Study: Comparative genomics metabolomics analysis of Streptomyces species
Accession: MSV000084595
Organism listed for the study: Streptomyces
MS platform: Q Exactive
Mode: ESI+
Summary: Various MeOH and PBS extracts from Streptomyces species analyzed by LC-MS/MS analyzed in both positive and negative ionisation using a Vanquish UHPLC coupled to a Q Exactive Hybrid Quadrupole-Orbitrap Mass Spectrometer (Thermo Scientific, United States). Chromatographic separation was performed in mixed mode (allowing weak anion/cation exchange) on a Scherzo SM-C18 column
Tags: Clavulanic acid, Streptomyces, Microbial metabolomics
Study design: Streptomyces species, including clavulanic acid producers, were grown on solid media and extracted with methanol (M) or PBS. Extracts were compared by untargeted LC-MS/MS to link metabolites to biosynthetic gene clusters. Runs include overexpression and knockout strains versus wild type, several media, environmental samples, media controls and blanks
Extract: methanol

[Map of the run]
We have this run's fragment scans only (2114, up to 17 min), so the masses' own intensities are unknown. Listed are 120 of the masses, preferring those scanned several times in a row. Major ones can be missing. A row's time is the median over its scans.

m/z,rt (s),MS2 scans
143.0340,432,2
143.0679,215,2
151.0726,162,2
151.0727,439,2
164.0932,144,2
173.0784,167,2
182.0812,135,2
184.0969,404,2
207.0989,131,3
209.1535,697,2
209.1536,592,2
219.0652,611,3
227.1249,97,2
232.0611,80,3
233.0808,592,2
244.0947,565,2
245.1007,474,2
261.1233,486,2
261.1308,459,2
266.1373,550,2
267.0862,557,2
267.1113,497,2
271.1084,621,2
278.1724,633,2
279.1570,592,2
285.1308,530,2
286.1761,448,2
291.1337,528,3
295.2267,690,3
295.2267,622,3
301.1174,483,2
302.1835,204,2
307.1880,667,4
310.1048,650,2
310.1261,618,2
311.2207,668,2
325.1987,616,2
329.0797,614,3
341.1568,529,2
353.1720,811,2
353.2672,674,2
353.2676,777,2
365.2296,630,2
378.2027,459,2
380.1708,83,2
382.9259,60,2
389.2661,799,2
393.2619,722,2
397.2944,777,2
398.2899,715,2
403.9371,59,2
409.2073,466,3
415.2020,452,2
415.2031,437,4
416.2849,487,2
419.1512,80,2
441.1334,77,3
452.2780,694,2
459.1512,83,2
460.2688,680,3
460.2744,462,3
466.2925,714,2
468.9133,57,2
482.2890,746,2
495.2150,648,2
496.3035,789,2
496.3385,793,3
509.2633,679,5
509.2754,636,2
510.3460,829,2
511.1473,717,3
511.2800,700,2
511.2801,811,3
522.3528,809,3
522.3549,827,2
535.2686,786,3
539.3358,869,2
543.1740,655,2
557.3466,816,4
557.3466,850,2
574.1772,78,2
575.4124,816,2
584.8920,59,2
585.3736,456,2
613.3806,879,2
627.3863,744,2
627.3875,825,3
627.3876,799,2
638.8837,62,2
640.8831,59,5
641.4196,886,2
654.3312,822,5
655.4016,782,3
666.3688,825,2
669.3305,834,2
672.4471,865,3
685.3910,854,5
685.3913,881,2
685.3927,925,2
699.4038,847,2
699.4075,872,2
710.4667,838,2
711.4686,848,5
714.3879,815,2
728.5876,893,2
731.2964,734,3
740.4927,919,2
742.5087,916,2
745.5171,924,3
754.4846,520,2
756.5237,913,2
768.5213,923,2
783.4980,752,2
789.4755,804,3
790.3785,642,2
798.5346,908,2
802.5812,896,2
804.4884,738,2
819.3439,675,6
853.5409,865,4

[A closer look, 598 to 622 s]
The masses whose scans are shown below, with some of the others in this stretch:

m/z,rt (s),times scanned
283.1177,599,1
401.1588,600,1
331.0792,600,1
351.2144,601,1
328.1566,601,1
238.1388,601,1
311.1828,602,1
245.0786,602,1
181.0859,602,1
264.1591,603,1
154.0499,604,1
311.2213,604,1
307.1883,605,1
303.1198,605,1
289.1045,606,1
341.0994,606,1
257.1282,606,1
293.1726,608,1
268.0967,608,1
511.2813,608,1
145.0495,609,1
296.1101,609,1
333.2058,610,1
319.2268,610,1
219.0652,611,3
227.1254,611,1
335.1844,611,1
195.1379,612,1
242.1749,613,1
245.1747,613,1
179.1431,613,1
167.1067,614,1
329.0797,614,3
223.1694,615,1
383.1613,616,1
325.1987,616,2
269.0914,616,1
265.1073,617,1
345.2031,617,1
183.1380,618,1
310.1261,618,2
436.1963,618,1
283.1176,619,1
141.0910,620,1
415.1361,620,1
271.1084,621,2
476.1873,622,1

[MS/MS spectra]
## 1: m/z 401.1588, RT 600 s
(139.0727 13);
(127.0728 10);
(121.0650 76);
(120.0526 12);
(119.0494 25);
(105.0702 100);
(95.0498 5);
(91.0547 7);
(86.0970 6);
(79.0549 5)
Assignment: Low-mass fragments fit 121.0650 C8H9O+, 105.0702 C8H9+, 91.0547 C7H7+, 86.0970 C5H12N+.

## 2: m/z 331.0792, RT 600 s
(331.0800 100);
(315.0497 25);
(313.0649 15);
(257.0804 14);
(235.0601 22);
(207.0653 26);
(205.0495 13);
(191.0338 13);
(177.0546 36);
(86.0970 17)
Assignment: Neutral losses: C2H2O3 to 257.0804. Low-mass fragments fit 86.0970 C5H12N+. Possible markers: 86.0970 (leucine or isoleucine immonium).

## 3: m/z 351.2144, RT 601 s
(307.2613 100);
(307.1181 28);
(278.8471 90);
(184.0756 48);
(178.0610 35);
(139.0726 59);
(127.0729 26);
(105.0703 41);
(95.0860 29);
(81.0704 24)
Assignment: Low-mass fragments fit 105.0703 C8H9+, 95.0860 C7H11+, 81.0704 C6H9+.

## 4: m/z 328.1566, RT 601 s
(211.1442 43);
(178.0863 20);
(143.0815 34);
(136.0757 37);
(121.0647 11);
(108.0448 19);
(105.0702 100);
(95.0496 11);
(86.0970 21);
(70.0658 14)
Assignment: Low-mass fragments fit 136.0757 C8H10NO+, 121.0647 C8H9O+, 108.0448 C6H6NO+, 105.0702 C8H9+, 95.0496 C6H7O+, 86.0970 C5H12N+, 70.0658 C4H8N+. Possible markers: 136.0757 (tyrosine immonium), 86.0970 (leucine or isoleucine immonium).

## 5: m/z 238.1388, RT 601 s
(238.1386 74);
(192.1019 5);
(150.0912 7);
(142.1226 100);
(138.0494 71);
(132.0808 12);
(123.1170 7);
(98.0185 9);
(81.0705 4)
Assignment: Low-mass fragments fit 132.0808 C9H10N+, 123.1170 C9H15+.

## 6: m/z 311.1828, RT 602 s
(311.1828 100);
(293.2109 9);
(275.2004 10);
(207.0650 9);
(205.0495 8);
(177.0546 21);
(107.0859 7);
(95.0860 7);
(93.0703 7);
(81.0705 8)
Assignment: Tentative composition C15H28NaO5+. Another ion of the same compound would help confirm this. (p = 0.61).
Peaks: m/z 311.1828 C15H28NaO5+ (precursor) | m/z 107.0859 C8H11+ | m/z 95.0860 C7H11+ | m/z 93.0703 C7H9+ | m/z 81.0705 C6H9+

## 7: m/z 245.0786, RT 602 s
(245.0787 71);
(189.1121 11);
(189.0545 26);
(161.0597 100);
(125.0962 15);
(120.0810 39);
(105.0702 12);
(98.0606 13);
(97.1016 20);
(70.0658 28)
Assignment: Low-mass fragments fit 125.0962 C8H13O+, 105.0702 C8H9+, 98.0606 C5H8NO+, 70.0658 C4H8N+. Possible markers: 70.0658 (proline immonium).

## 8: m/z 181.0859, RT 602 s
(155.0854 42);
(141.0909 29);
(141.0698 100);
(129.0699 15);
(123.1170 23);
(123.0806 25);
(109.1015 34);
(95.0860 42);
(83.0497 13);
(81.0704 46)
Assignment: Composition C10H13O3+; not identified further. (p = 1.00).
Peaks: m/z 123.0806 C8H11O+ | m/z 109.1015 C8H13+ | m/z 95.0860 C7H11+ | m/z 83.0497 C5H7O+ | m/z 81.0704 C6H9+

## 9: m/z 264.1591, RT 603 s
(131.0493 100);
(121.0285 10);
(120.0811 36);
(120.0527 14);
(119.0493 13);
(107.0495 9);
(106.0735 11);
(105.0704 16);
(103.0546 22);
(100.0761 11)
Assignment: C15H22NO3+; most likely C15H21NO3 as [M+H]+. No structure assigned. (p = 0.94).
Peaks: m/z 131.0493 C9H7O+ | m/z 121.0285 C7H5O2+ | m/z 120.0811 C8H10N+ | m/z 119.0493 C8H7O+ | m/z 107.0495 C7H7O+ | m/z 105.0704 C8H9+ | m/z 103.0546 C8H7+ | m/z 100.0761 C5H10NO+

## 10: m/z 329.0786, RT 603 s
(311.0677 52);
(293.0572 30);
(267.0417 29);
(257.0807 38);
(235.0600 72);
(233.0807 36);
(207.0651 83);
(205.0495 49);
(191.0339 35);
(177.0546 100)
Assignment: [M+H]+ of C15H17ClO6; a weak lead is Peyroisocoumarin A, COc1cc(O)c2c(=O)oc(CC(O)C(Cl)C(C)O)cc2c1 or something close to it. (p = 0.52).
Peaks: m/z 311.0677 C15H16ClO5+ | m/z 293.0572 C15H14ClO4+ | m/z 267.0417 C13H12ClO4+ | m/z 257.0807 C15H13O4+ | m/z 235.0600 C12H11O5+ | m/z 233.0807 C13H13O4+ | m/z 207.0651 C11H11O4+ | m/z 205.0495 C11H9O4+ | m/z 191.0339 C10H7O4+ | m/z 177.0546 C10H9O3+
Structure candidates for C15H17ClO6 [M+H]+, most likely first: Peyroisocoumarin A, COc1cc(O)c2c(=O)oc(CC(O)C(Cl)C(C)O)cc2c1 (0.41) | COc1cc(O)c2c(=O)oc(CC(O)CC(O)CCl)cc2c1 (in silico) (0.03) | other (0.56)

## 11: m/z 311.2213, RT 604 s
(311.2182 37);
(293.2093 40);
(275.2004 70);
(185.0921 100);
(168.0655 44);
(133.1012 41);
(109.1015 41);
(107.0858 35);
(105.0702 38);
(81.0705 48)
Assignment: Composition C18H31O4+; not identified further. (p = 1.00).
Peaks: m/z 275.2004 C18H27O2+ | m/z 133.1012 C10H13+ | m/z 109.1015 C8H13+ | m/z 107.0858 C8H11+ | m/z 105.0702 C8H9+ | m/z 81.0705 C6H9+

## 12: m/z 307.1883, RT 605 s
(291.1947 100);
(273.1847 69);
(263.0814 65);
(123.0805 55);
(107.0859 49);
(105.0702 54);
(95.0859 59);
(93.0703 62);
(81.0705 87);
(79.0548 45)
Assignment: Low-mass fragments fit 123.0805 C8H11O+, 107.0859 C8H11+, 105.0702 C8H9+, 95.0859 C7H11+, 93.0703 C7H9+, 81.0705 C6H9+, 79.0548 C6H7+.

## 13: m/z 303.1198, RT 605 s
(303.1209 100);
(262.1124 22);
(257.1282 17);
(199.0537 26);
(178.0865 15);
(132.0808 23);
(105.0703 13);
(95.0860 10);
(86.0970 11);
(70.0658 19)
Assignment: Low-mass fragments fit 132.0808 C9H10N+, 105.0703 C8H9+, 95.0860 C7H11+, 86.0970 C5H12N+, 70.0658 C4H8N+. Possible markers: 86.0970 (leucine or isoleucine immonium), 70.0658 (proline immonium).

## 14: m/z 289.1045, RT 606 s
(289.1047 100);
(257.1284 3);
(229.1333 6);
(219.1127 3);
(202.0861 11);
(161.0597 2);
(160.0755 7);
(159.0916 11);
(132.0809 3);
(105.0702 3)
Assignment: Low-mass fragments fit 159.0916 C10H11N2+, 132.0809 C9H10N+, 105.0702 C8H9+. Possible markers: 159.0916 (tryptophan immonium). Tentative formulas, best first: C12H13N6O3+ 0.40.

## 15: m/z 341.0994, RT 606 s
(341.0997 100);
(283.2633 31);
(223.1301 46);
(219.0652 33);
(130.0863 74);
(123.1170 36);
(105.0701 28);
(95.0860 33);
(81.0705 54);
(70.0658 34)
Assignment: Low-mass fragments fit 130.0863 C6H12NO2+, 123.1170 C9H15+, 105.0701 C8H9+, 95.0860 C7H11+, 81.0705 C6H9+, 70.0658 C4H8N+. Possible markers: 70.0658 (proline immonium).

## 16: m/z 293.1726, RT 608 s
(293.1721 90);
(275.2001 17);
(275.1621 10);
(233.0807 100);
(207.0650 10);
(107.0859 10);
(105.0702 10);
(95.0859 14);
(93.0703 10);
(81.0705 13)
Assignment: Tentative composition C15H26NaO4+. A better scan would help confirm this.

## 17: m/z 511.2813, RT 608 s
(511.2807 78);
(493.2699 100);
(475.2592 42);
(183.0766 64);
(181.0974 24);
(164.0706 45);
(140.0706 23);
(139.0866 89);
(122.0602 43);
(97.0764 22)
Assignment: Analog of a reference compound (CC(=O)C1C(C)CC2C1C=CC1C3CC=CC(=O)NCCCc4[nH]c(O)c(c4O)C(=O)C=CC3CC12); mass difference +18.0106, +H2O. Ion formula C29H39N2O6+. Most simply water added: a hydrated form, or a less dehydrated ion of the same compound, position undetermined. The formula is firmer than the structure.
Peaks: m/z 511.2807 C29H39N2O6+ (precursor) | m/z 493.2699 C29H37N2O5+ | m/z 475.2592 C29H35N2O4+ | m/z 183.0766 C8H11N2O3+ | m/z 181.0974 C9H13N2O2+ | m/z 164.0706 C9H10NO2+ | m/z 140.0706 C7H10NO2+ | m/z 139.0866 C7H11N2O+ | m/z 122.0602 C7H8NO+ | m/z 97.0764 C5H9N2+

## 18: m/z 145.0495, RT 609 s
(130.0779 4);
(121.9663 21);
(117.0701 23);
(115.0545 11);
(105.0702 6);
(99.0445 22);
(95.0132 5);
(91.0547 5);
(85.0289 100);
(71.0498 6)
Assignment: Composition C6H9O4+; not identified further. (p = 1.00).
Peaks: m/z 99.0445 C5H7O2+ | m/z 95.0132 C5H3O2+ | m/z 85.0289 C4H5O2+ | m/z 71.0498 C4H7O+

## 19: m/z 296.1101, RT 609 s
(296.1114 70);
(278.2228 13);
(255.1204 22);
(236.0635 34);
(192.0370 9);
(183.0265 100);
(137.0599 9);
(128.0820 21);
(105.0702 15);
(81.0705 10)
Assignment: Tentative composition C12H19NNaO6+. Another ion of the same compound would help confirm this. (p = 0.70).
Peaks: m/z 296.1114 C12H19NNaO6+ (precursor) | m/z 183.0265 C6H8NaO5+ | m/z 137.0599 C8H9O2+ | m/z 105.0702 C8H9+ | m/z 81.0705 C6H9+

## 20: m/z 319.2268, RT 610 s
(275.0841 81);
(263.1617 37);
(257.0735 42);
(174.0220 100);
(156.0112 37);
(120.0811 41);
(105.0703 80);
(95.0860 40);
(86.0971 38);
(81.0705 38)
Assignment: Low-mass fragments fit 105.0703 C8H9+, 95.0860 C7H11+, 86.0971 C5H12N+, 81.0705 C6H9+. Possible markers: 86.0971 (leucine or isoleucine immonium).

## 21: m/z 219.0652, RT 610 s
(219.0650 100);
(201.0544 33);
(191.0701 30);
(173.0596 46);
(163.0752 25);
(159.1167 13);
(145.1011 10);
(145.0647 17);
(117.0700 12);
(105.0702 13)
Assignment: C12H11O4+; most likely C12H10O4 as [M+H]+. No structure assigned. (p = 0.84).
Peaks: m/z 219.0650 C12H11O4+ (precursor) | m/z 201.0544 C12H9O3+ | m/z 191.0701 C11H11O3+ | m/z 173.0596 C11H9O2+ | m/z 163.0752 C10H11O2+ | m/z 145.0647 C10H9O+ | m/z 117.0700 C9H9+ | m/z 105.0702 C8H9+
Structure candidates for C12H10O4 [M+H]+, most likely first: Orthosporinin, CC=Cc1cc2cc(O)cc(O)c2c(=O)o1 (0.11) | other (0.89)

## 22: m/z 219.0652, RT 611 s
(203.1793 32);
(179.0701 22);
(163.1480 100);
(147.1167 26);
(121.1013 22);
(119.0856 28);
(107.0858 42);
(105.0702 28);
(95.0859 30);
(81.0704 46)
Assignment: Tentative composition C12H11O4+. Much of the strong signal is not assigned to this ion.

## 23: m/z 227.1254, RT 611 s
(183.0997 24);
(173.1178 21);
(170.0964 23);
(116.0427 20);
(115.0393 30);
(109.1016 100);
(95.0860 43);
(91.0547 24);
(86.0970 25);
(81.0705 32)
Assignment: Low-mass fragments fit 173.1178 C9H17O3+, 86.0970 C5H12N+. Possible markers: 86.0970 (leucine or isoleucine immonium).

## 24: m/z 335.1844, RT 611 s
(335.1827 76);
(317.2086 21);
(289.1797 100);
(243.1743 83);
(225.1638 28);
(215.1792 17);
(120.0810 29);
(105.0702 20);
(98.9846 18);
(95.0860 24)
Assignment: Neutral losses: CH2O2 to 289.1797. Tentative formulas, best first: C19H27O5+ 0.51. Assuming C19H27O5+: fragments: 289.1797 C18H25O3+, 243.1743 C17H23O+, 225.1638 C17H21+, 215.1792 C16H23+, 105.0702 C8H9+, 95.0860 C7H11+. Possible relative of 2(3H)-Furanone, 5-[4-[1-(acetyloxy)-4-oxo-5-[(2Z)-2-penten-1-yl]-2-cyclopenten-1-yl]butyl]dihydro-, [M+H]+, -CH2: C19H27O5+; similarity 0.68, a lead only.

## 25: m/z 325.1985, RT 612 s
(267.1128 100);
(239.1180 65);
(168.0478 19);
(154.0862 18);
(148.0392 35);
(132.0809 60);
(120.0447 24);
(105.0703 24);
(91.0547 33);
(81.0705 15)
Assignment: Low-mass fragments fit 132.0809 C9H10N+, 105.0703 C8H9+, 91.0547 C7H7+, 81.0705 C6H9+. Possible markers: 91.0547 (benzyl or tropylium).

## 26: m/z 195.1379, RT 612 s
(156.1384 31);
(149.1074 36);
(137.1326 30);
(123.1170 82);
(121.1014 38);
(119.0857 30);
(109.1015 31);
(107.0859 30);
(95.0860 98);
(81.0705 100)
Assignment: Low-mass fragments fit 149.1074 C9H13N2+, 137.1326 C10H17+, 123.1170 C9H15+, 121.1014 C9H13+, 119.0857 C9H11+, 109.1015 C8H13+, 107.0859 C8H11+, 95.0860 C7H11+, 81.0705 C6H9+.

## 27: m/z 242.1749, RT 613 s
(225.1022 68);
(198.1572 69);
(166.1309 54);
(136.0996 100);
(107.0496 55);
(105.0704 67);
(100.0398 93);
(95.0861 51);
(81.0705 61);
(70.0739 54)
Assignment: Tentative composition C13H24NO3+. (p = 0.86).
Peaks: m/z 107.0496 C7H7O+ | m/z 105.0704 C8H9+ | m/z 95.0861 C7H11+ | m/z 81.0705 C6H9+

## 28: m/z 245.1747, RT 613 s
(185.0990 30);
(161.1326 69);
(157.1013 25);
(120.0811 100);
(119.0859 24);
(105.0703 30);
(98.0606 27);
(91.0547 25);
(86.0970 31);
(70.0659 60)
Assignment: Low-mass fragments fit 120.0811 C8H10N+, 86.0970 C5H12N+, 70.0659 C4H8N+. Possible markers: 120.0811 (phenylalanine immonium), 86.0970 (leucine or isoleucine immonium), 70.0659 (proline immonium).

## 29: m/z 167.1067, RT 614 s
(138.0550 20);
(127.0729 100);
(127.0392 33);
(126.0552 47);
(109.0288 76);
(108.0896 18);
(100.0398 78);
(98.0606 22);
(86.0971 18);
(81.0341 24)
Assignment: Low-mass fragments fit 109.0288 C6H5O2+, 98.0606 C5H8NO+, 86.0971 C5H12N+, 81.0341 C5H5O+. Possible markers: 86.0971 (leucine or isoleucine immonium).

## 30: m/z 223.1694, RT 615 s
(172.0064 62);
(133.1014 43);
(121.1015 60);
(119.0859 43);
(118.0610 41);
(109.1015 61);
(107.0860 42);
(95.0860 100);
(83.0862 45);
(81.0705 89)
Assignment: Low-mass fragments fit 133.1014 C10H13+, 121.1015 C9H13+, 119.0859 C9H11+, 109.1015 C8H13+, 107.0860 C8H11+, 95.0860 C7H11+, 83.0862 C6H11+, 81.0705 C6H9+.

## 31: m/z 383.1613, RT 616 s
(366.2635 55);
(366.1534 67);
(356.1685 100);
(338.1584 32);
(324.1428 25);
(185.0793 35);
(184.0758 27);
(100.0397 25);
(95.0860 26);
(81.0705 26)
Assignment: Tentative composition C21H23N2O5+. A better scan would help confirm this.

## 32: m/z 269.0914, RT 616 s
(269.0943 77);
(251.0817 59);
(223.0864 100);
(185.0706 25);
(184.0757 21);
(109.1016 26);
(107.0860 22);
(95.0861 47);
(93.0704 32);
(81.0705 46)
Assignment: Neutral losses: H2O to 251.0817, CH2O2 to 223.0864. Tentative formulas, best first: C15H13N2O3+ 0.86. The first would be C15H12N2O3 as [M+H]+. Assuming C15H13N2O3+: assigned ions: 251.0817 C15H11N2O2+, 223.0864 C14H11N2O+, 185.0706 C11H9N2O+, 184.0757 C12H10NO+, 93.0704 C7H9+.

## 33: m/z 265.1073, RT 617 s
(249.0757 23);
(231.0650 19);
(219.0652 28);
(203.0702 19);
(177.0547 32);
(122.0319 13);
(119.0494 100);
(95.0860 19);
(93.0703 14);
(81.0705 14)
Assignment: C14H17O5+; most likely C14H16O5 as [M+H]+. No structure assigned. (p = 0.85).
Peaks: m/z 249.0757 C13H13O5+ | m/z 231.0650 C13H11O4+ | m/z 219.0652 C12H11O4+ | m/z 203.0702 C12H11O3+ | m/z 177.0547 C10H9O3+ | m/z 119.0494 C8H7O+ | m/z 95.0860 C7H11+ | m/z 93.0703 C7H9+ | m/z 81.0705 C6H9+

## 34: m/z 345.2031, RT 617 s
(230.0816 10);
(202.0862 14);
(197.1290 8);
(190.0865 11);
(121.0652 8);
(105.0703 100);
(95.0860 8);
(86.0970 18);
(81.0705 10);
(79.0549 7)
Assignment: Low-mass fragments fit 121.0652 C8H9O+, 105.0703 C8H9+, 95.0860 C7H11+, 86.0970 C5H12N+, 81.0705 C6H9+, 79.0549 C6H7+. Tentative formulas, best first: C17H33N2OS2+ 0.22.

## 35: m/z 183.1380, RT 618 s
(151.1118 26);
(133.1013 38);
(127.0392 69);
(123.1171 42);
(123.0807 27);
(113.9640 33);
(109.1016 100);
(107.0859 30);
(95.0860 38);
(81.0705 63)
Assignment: C11H19O2+; most likely C11H18O2 as [M+H]+. No structure assigned. (p = 0.85).
Peaks: m/z 151.1118 C10H15O+ | m/z 133.1013 C10H13+ | m/z 123.1171 C9H15+ | m/z 123.0807 C8H11O+ | m/z 109.1016 C8H13+ | m/z 107.0859 C8H11+ | m/z 95.0860 C7H11+ | m/z 81.0705 C6H9+

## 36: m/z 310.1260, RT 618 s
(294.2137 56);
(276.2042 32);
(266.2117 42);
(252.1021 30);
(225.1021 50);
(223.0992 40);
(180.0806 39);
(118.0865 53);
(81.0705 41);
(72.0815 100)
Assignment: Low-mass fragments fit 118.0865 C5H12NO2+, 81.0705 C6H9+, 72.0815 C4H10N+.

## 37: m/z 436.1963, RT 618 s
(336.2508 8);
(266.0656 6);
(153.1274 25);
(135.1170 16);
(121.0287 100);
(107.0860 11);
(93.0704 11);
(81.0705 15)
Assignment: Composition C22H30NO8+; not identified further. (p = 0.95).
Peaks: m/z 266.0656 C12H12NO6+ | m/z 153.1274 C10H17O+ | m/z 135.1170 C10H15+ | m/z 121.0287 C7H5O2+ | m/z 107.0860 C8H11+ | m/z 93.0704 C7H9+ | m/z 81.0705 C6H9+

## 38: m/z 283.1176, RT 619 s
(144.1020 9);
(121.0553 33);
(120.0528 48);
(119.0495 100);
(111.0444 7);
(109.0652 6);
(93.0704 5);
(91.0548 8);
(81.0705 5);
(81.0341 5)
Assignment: C14H19O6+; most likely C14H18O6 as [M+H]+. No structure assigned. (p = 0.87).
Peaks: m/z 119.0495 C8H7O+ | m/z 111.0444 C6H7O2+ | m/z 109.0652 C7H9O+ | m/z 93.0704 C7H9+ | m/z 91.0548 C7H7+ | m/z 81.0705 C6H9+ | m/z 81.0341 C5H5O+

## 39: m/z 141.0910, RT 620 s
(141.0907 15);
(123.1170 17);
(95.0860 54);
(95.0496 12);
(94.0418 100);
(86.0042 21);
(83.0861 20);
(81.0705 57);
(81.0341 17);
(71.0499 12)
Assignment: Composition C8H13O2+; not identified further. (p = 1.00).
Peaks: m/z 141.0907 C8H13O2+ (precursor) | m/z 95.0860 C7H11+ | m/z 95.0496 C6H7O+ | m/z 94.0418 C6H6O+• | m/z 83.0861 C6H11+ | m/z 81.0705 C6H9+ | m/z 81.0341 C5H5O+ | m/z 71.0499 C4H7O+

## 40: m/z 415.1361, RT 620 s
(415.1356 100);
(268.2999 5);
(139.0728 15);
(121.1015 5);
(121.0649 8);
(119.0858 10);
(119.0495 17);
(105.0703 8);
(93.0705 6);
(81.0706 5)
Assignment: Low-mass fragments fit 121.1015 C9H13+, 121.0649 C8H9O+, 119.0858 C9H11+, 105.0703 C8H9+, 93.0705 C7H9+, 81.0706 C6H9+.

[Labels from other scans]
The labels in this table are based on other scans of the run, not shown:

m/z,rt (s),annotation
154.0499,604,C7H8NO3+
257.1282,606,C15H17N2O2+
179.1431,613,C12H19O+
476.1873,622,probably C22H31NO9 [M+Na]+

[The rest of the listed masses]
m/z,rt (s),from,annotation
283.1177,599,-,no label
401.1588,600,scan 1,no label
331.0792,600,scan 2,no label
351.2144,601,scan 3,no label
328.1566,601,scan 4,no label
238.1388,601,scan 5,no label
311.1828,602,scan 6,tentatively C15H28NaO5+
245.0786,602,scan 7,no label
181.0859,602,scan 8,C10H13O3+
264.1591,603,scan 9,probably C15H21NO3 [M+H]+
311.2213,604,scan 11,C18H31O4+
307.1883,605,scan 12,no label
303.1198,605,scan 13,no label
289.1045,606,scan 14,no label
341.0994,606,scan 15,no label
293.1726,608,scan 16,tentatively C15H26NaO4+
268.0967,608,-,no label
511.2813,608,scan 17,C29H39N2O6+
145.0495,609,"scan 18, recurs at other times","C6H9O4+ (perhaps background, or a peak's tail)"
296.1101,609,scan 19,tentatively C12H19NNaO6+
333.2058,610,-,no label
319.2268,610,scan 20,no label
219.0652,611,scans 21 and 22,probably C12H10O4 [M+H]+
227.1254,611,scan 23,no label
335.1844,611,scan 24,no label
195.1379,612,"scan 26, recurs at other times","no label (perhaps background, or a peak's tail)"
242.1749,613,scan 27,tentatively C13H24NO3+
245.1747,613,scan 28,no label
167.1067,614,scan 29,no label
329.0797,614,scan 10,"tentatively Peyroisocoumarin A or an isomer, C15H17ClO6 [M+H]+"
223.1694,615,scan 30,no label
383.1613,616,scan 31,tentatively C21H23N2O5+
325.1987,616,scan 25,no label
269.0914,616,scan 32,no label
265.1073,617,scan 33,probably C14H16O5 [M+H]+
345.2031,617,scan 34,no label
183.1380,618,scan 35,probably C11H18O2 [M+H]+
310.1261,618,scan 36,no label
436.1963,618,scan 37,C22H30NO8+
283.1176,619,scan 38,probably C14H18O6 [M+H]+
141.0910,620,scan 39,C8H13O2+
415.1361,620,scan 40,no label
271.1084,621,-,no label